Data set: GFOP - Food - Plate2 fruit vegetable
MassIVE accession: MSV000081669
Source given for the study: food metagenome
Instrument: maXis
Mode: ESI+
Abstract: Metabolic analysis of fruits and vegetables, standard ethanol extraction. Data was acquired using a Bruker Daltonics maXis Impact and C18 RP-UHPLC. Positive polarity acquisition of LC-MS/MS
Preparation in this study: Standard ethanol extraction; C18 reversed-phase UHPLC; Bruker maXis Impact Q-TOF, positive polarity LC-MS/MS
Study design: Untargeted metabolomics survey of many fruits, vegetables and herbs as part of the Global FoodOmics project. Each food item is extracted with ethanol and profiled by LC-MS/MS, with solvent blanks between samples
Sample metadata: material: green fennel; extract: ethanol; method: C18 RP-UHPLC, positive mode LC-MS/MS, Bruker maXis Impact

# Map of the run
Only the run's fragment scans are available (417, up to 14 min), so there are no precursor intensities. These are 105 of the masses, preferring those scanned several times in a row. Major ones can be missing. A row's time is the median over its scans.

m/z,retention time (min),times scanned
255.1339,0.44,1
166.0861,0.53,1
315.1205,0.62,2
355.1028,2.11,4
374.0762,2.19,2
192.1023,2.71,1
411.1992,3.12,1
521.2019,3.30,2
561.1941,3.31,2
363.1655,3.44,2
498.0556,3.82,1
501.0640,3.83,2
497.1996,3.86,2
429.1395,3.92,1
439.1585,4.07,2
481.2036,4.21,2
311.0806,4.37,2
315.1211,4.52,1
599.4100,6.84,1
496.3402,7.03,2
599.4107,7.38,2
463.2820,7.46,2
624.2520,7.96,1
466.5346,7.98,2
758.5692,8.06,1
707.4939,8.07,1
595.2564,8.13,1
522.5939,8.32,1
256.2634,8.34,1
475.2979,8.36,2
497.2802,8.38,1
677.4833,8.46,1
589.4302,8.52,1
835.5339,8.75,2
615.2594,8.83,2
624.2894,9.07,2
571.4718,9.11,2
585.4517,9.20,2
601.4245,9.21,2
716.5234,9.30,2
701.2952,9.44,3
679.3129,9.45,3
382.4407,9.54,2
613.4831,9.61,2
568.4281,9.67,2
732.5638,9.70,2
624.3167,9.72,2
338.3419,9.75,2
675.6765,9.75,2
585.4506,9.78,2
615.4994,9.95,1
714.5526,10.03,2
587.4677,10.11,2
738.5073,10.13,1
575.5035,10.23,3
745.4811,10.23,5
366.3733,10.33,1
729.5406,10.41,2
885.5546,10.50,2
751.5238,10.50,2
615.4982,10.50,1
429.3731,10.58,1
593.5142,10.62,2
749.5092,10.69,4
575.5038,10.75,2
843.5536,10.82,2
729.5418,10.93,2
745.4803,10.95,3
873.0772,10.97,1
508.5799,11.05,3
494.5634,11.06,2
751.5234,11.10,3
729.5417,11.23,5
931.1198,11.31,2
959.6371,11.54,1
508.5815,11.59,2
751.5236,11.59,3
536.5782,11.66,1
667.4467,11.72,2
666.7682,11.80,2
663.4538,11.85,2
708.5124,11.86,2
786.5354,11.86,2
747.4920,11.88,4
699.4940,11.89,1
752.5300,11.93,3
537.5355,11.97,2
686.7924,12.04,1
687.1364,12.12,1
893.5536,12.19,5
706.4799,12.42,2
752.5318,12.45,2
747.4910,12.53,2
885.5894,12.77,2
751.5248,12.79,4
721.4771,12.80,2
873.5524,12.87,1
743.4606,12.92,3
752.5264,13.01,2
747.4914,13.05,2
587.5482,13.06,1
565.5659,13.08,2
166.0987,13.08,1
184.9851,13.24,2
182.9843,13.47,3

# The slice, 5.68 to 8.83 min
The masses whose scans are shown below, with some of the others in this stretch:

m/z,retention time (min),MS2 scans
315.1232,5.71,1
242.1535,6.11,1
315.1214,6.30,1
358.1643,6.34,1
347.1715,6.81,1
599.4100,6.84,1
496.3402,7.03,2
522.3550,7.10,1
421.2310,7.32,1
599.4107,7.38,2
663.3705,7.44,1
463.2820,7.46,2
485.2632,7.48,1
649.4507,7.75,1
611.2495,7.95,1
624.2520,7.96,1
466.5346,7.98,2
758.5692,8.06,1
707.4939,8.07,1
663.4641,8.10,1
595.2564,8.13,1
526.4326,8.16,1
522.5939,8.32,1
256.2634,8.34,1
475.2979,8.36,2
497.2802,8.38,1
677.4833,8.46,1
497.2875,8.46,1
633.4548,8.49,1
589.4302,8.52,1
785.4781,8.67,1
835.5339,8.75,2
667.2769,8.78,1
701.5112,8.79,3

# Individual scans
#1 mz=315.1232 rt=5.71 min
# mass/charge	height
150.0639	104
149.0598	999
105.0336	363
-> [M+H]+ of C18H18O5; probably Diethylene glycol dibenzoate, O=C(OCCOCCOC(=O)c1ccccc1)c1ccccc1 or a near isomer.
Peak assignments: 149.0598: C9H9O2+ (loss of C9H10O3); 105.0336: C7H5O+
Possible structures for C18H18O5 [M+H]+ (probability): Diethylene glycol dibenzoate, O=C(OCCOCCOC(=O)c1ccccc1)c1ccccc1 0.42; none of these 0.58

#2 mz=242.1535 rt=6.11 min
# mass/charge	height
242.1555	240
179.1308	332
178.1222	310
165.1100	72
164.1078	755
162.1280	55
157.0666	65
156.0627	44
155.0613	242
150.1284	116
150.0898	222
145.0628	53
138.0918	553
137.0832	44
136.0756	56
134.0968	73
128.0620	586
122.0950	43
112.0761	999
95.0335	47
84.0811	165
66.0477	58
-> Composition C16H20NO+; not identified further. Class: Piperidines.
Peak assignments: 242.1555: C16H20NO+ (precursor); 179.1308: C11H17NO+•; 178.1222: C11H16NO+ (loss of C5H4); 164.1078: C10H14NO+ (loss of C6H6); 162.1280: C11H16N+ (loss of C5H4O); 150.1284: C10H16N+ (loss of C6H4O); 138.0918: C8H12NO+ (loss of C8H8); 136.0756: C8H10NO+ (loss of C8H10); 134.0968: C9H12N+ (loss of C7H8O); 128.0620: C10H8+•; 112.0761: C6H10NO+ (loss of C10H10); 84.0811: C5H10N+ (loss of C11H10O)

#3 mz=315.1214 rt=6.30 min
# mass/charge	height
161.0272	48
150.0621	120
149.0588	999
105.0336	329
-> [M+H]+ of C18H18O5; probably Diethylene glycol dibenzoate, O=C(OCCOCCOC(=O)c1ccccc1)c1ccccc1 or a near isomer.
Peak assignments: 149.0588: C9H9O2+ (loss of C9H10O3); 105.0336: C7H5O+
Possible structures for C18H18O5 [M+H]+ (probability): Diethylene glycol dibenzoate, O=C(OCCOCCOC(=O)c1ccccc1)c1ccccc1 0.42; none of these 0.58

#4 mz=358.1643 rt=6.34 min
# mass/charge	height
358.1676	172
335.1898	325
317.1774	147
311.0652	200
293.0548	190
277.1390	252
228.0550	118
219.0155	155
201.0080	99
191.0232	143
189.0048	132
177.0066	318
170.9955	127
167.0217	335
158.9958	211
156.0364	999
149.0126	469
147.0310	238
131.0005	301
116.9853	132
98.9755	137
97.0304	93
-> Unknown.

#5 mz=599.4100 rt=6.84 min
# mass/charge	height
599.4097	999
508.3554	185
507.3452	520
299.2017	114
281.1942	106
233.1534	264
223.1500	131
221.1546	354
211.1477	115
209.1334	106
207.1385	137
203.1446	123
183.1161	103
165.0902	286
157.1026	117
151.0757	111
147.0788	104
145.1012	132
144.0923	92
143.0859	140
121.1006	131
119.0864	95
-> Best ion formula, uncertain: C40H55O4+.
Peak assignments: 599.4097: C40H55O4+ (precursor); 508.3554: C33H48O4+•; 507.3452: C33H47O4+ (loss of C7H8); 299.2017: C20H27O2+; 233.1534: C15H21O2+; 221.1546: C14H21O2+; 211.1477: C16H19+; 209.1334: C16H17+; 207.1385: C13H19O2+; 183.1161: C14H15+; 165.0902: C10H13O2+; 151.0757: C9H11O2+; 145.1012: C11H13+; 143.0859: C11H11+; 121.1006: C9H13+; 119.0864: C9H11+

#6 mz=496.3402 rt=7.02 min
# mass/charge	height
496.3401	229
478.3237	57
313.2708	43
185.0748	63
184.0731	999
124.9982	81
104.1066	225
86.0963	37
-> Lipid: LPC 16:0 (C24H50NO7P, [M+H]+). Branching and the place of the chain on the backbone are not determined.
Peak assignments: 496.3401: C24H51NO7P+ (precursor); 184.0731: C5H15NO4P+; 104.1066: C5H14NO+

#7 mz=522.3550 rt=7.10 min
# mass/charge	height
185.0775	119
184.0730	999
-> Composition C26H53NO7P+; not identified further. Class: Glycerophospholipids.
Peak assignments: 184.0730: C5H15NO4P+

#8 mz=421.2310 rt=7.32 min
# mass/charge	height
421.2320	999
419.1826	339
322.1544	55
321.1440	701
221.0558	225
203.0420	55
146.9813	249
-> Likely formula C18H39O7P ([M+Na]+, ion C18H39NaO7P+). Class: Organic phosphoric acids and derivatives.
Peak assignments: 421.2320: C18H39NaO7P+ (precursor); 321.1440: C12H27NaO6P+ (loss of C6H12O); 221.0558: C6H15NaO5P+; 146.9813: C2H5NaO4P+
Possible structures for C18H39O7P [M+Na]+ (probability): Tri(butoxyethyl)phosphate, CCCCOCCOP(=O)(OCCOCCCC)OCCOCCCC 0.17; none of these 0.83

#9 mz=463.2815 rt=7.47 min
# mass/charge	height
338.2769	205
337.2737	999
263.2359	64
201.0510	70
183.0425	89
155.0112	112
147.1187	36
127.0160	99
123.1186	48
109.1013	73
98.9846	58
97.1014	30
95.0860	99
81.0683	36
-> [M+H]+ of C23H43O7P; a weak lead is CCCCCC=CCC=CCCCCCCCC(=O)OCC(O)COP(=O)(O)OCC or something close to it. Class: Glycerophospholipids.
Peak assignments: 337.2737: C21H37O3+ (loss of C2H7O4P); 263.2359: C18H31O+; 183.0425: C5H12O5P+; 155.0112: C3H8O5P+; 127.0160: C2H8O4P+; 109.1013: C8H13+; 98.9846: H4O4P+; 95.0860: C7H11+
Possible structures for C23H43O7P [M+H]+ (probability): CCCCCC=CCC=CCCCCCCCC(=O)OCC(O)COP(=O)(O)OCC 0.41; CCCCCC=CCC=CCCCCCCCC(=O)OC(CO)COP(=O)(O)OCC (in silico) 0.05; none of these 0.54

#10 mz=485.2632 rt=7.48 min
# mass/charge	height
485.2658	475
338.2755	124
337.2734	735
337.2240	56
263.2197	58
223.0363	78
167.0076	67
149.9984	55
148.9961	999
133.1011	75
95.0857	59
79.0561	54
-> Comes out with scan 9, and together they fit one molecule, C23H43O7P, as [M+H]+ there and [M+Na]+ here. The ion is then C23H43NaO7P+.

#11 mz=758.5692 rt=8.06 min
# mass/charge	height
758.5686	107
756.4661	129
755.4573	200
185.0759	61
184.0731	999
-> Lipid: PC 34:2 (C42H80NO8P, [M+H]+).
Peak assignments: 758.5686: C42H81NO8P+ (precursor); 184.0731: C5H15NO4P+

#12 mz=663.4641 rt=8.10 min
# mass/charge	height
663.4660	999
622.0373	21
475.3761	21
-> Best ion formula, uncertain: C33H68NaO11+. This ion alone may not settle the call.

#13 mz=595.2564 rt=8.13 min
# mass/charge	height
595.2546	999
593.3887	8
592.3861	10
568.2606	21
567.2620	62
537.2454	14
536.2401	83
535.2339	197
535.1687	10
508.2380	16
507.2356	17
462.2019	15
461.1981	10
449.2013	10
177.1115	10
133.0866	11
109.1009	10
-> Neutral losses: CO to 567.2620, C2H4O2 to 535.2339. Small ions: 133.0866 C6H13O3+, 109.1009 C8H13+.

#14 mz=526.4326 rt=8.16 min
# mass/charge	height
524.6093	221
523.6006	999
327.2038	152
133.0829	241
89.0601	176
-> Composition C27H60NO8+; not identified further. This scan alone may not settle the call. Much of the strong signal is not assigned to this ion.

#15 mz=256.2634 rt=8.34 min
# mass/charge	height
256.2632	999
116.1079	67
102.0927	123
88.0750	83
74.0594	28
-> Likely formula C16H33NO ([M+H]+, ion C16H34NO+).
Peak assignments: 256.2632: C16H34NO+ (precursor); 116.1079: C6H14NO+ (loss of C10H20); 88.0750: C4H10NO+ (loss of C12H24); 74.0594: C3H8NO+ (loss of C13H26)
Possible structures for C16H33NO [M+H]+ (probability): Palmitamide, CCCCCCCCCCCCCCCC(N)=O 0.34; N-tetradecylacetamide, CCCCCCCCCCCCCCNC(C)=O 0.04; none of these 0.62

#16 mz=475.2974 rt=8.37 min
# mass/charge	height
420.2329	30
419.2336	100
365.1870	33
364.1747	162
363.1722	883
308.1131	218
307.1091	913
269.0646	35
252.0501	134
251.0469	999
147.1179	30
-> Likely formula C28H43O4P ([M+H]+, ion C28H44O4P+). Class: Organic phosphoric acids and derivatives.
Peak assignments: 419.2336: C24H36O4P+ (loss of C4H8); 363.1722: C20H28O4P+ (loss of C8H16); 307.1091: C16H20O4P+ (loss of C12H24); 251.0469: C12H12O4P+

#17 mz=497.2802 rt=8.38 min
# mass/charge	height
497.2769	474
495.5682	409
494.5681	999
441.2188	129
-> Comes out with scan 16, and together they fit one molecule, C28H43O4P, as [M+H]+ there and [M+Na]+ here. That would make the ion C28H43NaO4P+.

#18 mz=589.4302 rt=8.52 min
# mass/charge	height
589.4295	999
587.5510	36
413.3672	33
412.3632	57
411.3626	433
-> Best ion formula, uncertain: C30H62NaO9+. This ion alone may not settle the call.

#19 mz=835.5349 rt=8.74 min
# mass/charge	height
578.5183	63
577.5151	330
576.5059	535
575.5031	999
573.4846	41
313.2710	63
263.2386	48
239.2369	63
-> Tentatively the lipid PI 34:2 (C43H79O13P, [M+H]+).
Peak assignments: 575.5031: C37H67O4+; 573.4846: C37H65O4+; 239.2369: C16H31O+

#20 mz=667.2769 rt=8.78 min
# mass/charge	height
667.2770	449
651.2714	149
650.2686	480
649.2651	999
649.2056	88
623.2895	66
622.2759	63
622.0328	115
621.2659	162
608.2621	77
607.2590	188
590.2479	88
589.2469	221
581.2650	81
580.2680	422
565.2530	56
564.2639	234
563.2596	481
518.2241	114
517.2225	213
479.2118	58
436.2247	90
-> Likely formula C37H38N4O8 ([M+H]+, ion C37H39N4O8+). Class: Tetrapyrroles and derivatives.
Peak assignments: 667.2770: C37H39N4O8+ (precursor); 649.2651: C37H37N4O7+ (loss of H2O); 623.2895: C36H39N4O6+ (loss of CO2); 589.2469: C35H33N4O5+ (loss of C2H6O3); 581.2650: C35H37N2O6+ (loss of C2H2N2O2); 518.2241: C36H28N3O+
Possible structures for C37H38N4O8 [M+H]+ (probability): C=CC1=C(C)C2=NC1=CC1=NC(=C(CC)C1=CO)C=C1N=C3C(=C1C)C(=O)OC(O)(C(=O)OC)C3=C1NC(=C2)C(C)C1CCC(=O)OCC 0.13; none of these 0.87

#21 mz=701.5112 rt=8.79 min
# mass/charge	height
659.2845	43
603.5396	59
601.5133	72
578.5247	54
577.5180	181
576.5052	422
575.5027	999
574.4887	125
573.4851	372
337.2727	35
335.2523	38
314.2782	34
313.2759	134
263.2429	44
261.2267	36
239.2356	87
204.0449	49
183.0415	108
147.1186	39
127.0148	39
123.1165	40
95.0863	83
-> [M+H]+ of C39H73O8P; a weak lead is 1-palmitoyl-2-linoleoyl-glycero-3-phosphoethanol, CCCCCC=CCC=CCCCCCCCC(=O)OC(COC(=O)CCCCCCCCCCCCCCC)COP(=O)(O)OCC or something close to it. Class: Glycerophospholipids.
Peak assignments: 577.5180: C37H69O4+ (loss of C2H5O4P); 575.5027: C37H67O4+ (loss of C2H7O4P); 573.4851: C37H65O4+; 183.0415: C5H12O5P+; 95.0863: C7H11+

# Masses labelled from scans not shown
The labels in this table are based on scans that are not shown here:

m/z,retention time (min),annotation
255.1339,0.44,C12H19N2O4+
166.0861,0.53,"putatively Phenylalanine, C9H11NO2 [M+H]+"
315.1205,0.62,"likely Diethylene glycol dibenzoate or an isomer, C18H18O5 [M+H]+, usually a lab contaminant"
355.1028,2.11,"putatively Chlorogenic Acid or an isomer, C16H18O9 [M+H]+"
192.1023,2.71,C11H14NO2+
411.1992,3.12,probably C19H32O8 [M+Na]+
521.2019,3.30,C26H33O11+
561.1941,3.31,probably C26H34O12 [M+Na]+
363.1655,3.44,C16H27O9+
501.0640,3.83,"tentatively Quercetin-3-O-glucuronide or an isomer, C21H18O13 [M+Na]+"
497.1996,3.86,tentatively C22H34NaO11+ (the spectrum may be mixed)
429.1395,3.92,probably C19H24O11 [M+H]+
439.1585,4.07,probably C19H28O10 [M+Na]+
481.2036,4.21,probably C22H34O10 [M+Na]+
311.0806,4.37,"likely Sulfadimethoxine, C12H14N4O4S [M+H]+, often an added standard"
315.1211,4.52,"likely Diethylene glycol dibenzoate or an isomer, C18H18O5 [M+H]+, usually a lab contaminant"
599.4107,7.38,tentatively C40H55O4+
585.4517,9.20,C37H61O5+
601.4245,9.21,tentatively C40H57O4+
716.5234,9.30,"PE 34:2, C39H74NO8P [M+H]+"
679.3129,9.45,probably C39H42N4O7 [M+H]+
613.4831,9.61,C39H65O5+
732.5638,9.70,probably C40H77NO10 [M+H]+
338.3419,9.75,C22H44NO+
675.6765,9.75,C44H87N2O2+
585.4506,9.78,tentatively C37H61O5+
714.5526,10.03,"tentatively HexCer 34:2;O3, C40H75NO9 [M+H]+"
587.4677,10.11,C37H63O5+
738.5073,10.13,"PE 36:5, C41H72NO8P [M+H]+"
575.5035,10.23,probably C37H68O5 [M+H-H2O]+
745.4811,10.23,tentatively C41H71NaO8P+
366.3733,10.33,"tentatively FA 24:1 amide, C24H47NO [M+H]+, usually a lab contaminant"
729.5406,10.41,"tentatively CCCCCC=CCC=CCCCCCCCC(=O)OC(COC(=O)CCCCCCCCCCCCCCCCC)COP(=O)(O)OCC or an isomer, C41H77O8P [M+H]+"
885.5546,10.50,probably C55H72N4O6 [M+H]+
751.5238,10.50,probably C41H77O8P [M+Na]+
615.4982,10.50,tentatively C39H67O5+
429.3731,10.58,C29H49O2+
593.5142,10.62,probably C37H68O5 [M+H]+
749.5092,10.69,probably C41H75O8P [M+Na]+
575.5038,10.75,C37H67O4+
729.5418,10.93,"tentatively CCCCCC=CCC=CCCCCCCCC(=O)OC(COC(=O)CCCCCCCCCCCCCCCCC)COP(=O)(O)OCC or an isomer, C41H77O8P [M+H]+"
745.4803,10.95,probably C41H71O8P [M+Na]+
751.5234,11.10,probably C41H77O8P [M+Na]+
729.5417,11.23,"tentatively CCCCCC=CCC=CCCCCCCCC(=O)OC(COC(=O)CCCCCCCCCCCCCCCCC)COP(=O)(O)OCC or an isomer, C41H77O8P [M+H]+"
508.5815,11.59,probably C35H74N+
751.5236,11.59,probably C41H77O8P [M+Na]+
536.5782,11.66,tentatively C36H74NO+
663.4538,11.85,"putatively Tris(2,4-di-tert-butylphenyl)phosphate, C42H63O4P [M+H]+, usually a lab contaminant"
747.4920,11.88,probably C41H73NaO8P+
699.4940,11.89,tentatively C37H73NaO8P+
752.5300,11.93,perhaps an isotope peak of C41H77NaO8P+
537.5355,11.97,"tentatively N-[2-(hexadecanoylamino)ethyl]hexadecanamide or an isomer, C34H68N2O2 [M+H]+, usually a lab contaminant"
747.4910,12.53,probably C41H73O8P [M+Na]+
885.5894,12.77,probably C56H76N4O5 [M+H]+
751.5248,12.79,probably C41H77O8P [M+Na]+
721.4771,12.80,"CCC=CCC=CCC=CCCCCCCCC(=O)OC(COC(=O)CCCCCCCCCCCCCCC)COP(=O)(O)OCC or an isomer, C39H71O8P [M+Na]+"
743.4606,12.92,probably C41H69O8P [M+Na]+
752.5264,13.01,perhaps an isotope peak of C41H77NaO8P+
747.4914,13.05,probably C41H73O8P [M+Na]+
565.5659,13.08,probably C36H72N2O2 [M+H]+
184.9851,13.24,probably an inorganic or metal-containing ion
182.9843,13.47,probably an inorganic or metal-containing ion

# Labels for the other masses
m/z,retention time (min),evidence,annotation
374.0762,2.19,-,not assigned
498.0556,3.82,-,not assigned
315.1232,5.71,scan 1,"likely Diethylene glycol dibenzoate or an isomer, C18H18O5 [M+H]+, usually a lab contaminant"
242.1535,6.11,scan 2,C16H20NO+
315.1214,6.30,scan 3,"likely Diethylene glycol dibenzoate or an isomer, C18H18O5 [M+H]+, usually a lab contaminant"
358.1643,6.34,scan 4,not assigned
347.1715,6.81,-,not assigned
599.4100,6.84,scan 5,tentatively C40H55O4+
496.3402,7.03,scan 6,"LPC 16:0, C24H50NO7P [M+H]+"
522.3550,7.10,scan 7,C26H53NO7P+
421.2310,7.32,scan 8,probably C18H39O7P [M+Na]+
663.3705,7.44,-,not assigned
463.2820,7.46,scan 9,"tentatively CCCCCC=CCC=CCCCCCCCC(=O)OCC(O)COP(=O)(O)OCC or an isomer, C23H43O7P [M+H]+"
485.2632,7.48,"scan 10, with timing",probably [M+Na]+ of the molecule that gives 463.2820 (tentatively CCCCCC=CCC=CCCCCCCCC(=O)OCC(O)COP(=O)(O)OCC or an isomer)
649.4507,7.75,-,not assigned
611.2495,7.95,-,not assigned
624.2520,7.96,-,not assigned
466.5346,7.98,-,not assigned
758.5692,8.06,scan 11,"PC 34:2, C42H80NO8P [M+H]+"
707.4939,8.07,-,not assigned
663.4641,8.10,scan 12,tentatively C33H68NaO11+
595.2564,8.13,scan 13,not assigned
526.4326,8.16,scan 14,probably C27H60NO8+ (the spectrum may be mixed)
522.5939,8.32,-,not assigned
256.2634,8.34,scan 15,probably C16H33NO [M+H]+
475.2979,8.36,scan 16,probably C28H43O4P [M+H]+
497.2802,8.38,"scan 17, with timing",probably [M+Na]+ of the molecule that gives 475.2979 (C28H43O4P)
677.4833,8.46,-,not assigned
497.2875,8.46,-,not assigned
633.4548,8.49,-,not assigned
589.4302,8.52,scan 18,tentatively C30H62NaO9+
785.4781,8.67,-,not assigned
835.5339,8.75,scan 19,"tentatively PI 34:2, C43H79O13P [M+H]+"
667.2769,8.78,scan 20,probably C37H38N4O8 [M+H]+
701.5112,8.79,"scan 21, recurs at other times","tentatively 1-palmitoyl-2-linoleoyl-glycero-3-phosphoethanol or an isomer, C39H73O8P [M+H]+ (perhaps background, or a peak's tail)"
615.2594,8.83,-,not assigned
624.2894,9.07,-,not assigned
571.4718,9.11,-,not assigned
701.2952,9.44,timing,probably [M+Na]+ of the molecule that gives 679.3129 (C39H42N4O7)
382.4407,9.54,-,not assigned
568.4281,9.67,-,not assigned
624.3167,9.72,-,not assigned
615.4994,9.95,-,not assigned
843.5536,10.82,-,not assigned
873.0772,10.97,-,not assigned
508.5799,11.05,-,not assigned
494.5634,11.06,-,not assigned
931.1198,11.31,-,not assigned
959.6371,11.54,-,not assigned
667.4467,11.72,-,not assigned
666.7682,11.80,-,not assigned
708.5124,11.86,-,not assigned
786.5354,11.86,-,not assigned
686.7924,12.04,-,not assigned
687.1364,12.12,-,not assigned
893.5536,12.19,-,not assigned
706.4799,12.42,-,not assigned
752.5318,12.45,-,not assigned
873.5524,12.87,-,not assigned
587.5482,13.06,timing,probably [M+Na]+ of the molecule that gives 565.5659 (C36H72N2O2)
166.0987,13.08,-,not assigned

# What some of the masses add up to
- At 7.46 min, 2 masses probably come from one molecule, tentatively CCCCCC=CCC=CCCCCCCCC(=O)OCC(O)COP(=O)(O)OCC or an isomer (C23H43O7P): 463.2820 [M+H]+ and 485.2632 [M+Na]+.
- At 8.36 min, 2 masses probably come from one molecule, C28H43O4P: 475.2979 [M+H]+ and 497.2802 [M+Na]+.
- At 9.45 min, 2 masses probably come from one molecule, C39H42N4O7: 679.3129 [M+H]+ and 701.2952 [M+Na]+.
- At 13.08 min, 2 masses probably come from one molecule, C36H72N2O2: 565.5659 [M+H]+ and 587.5482 [M+Na]+.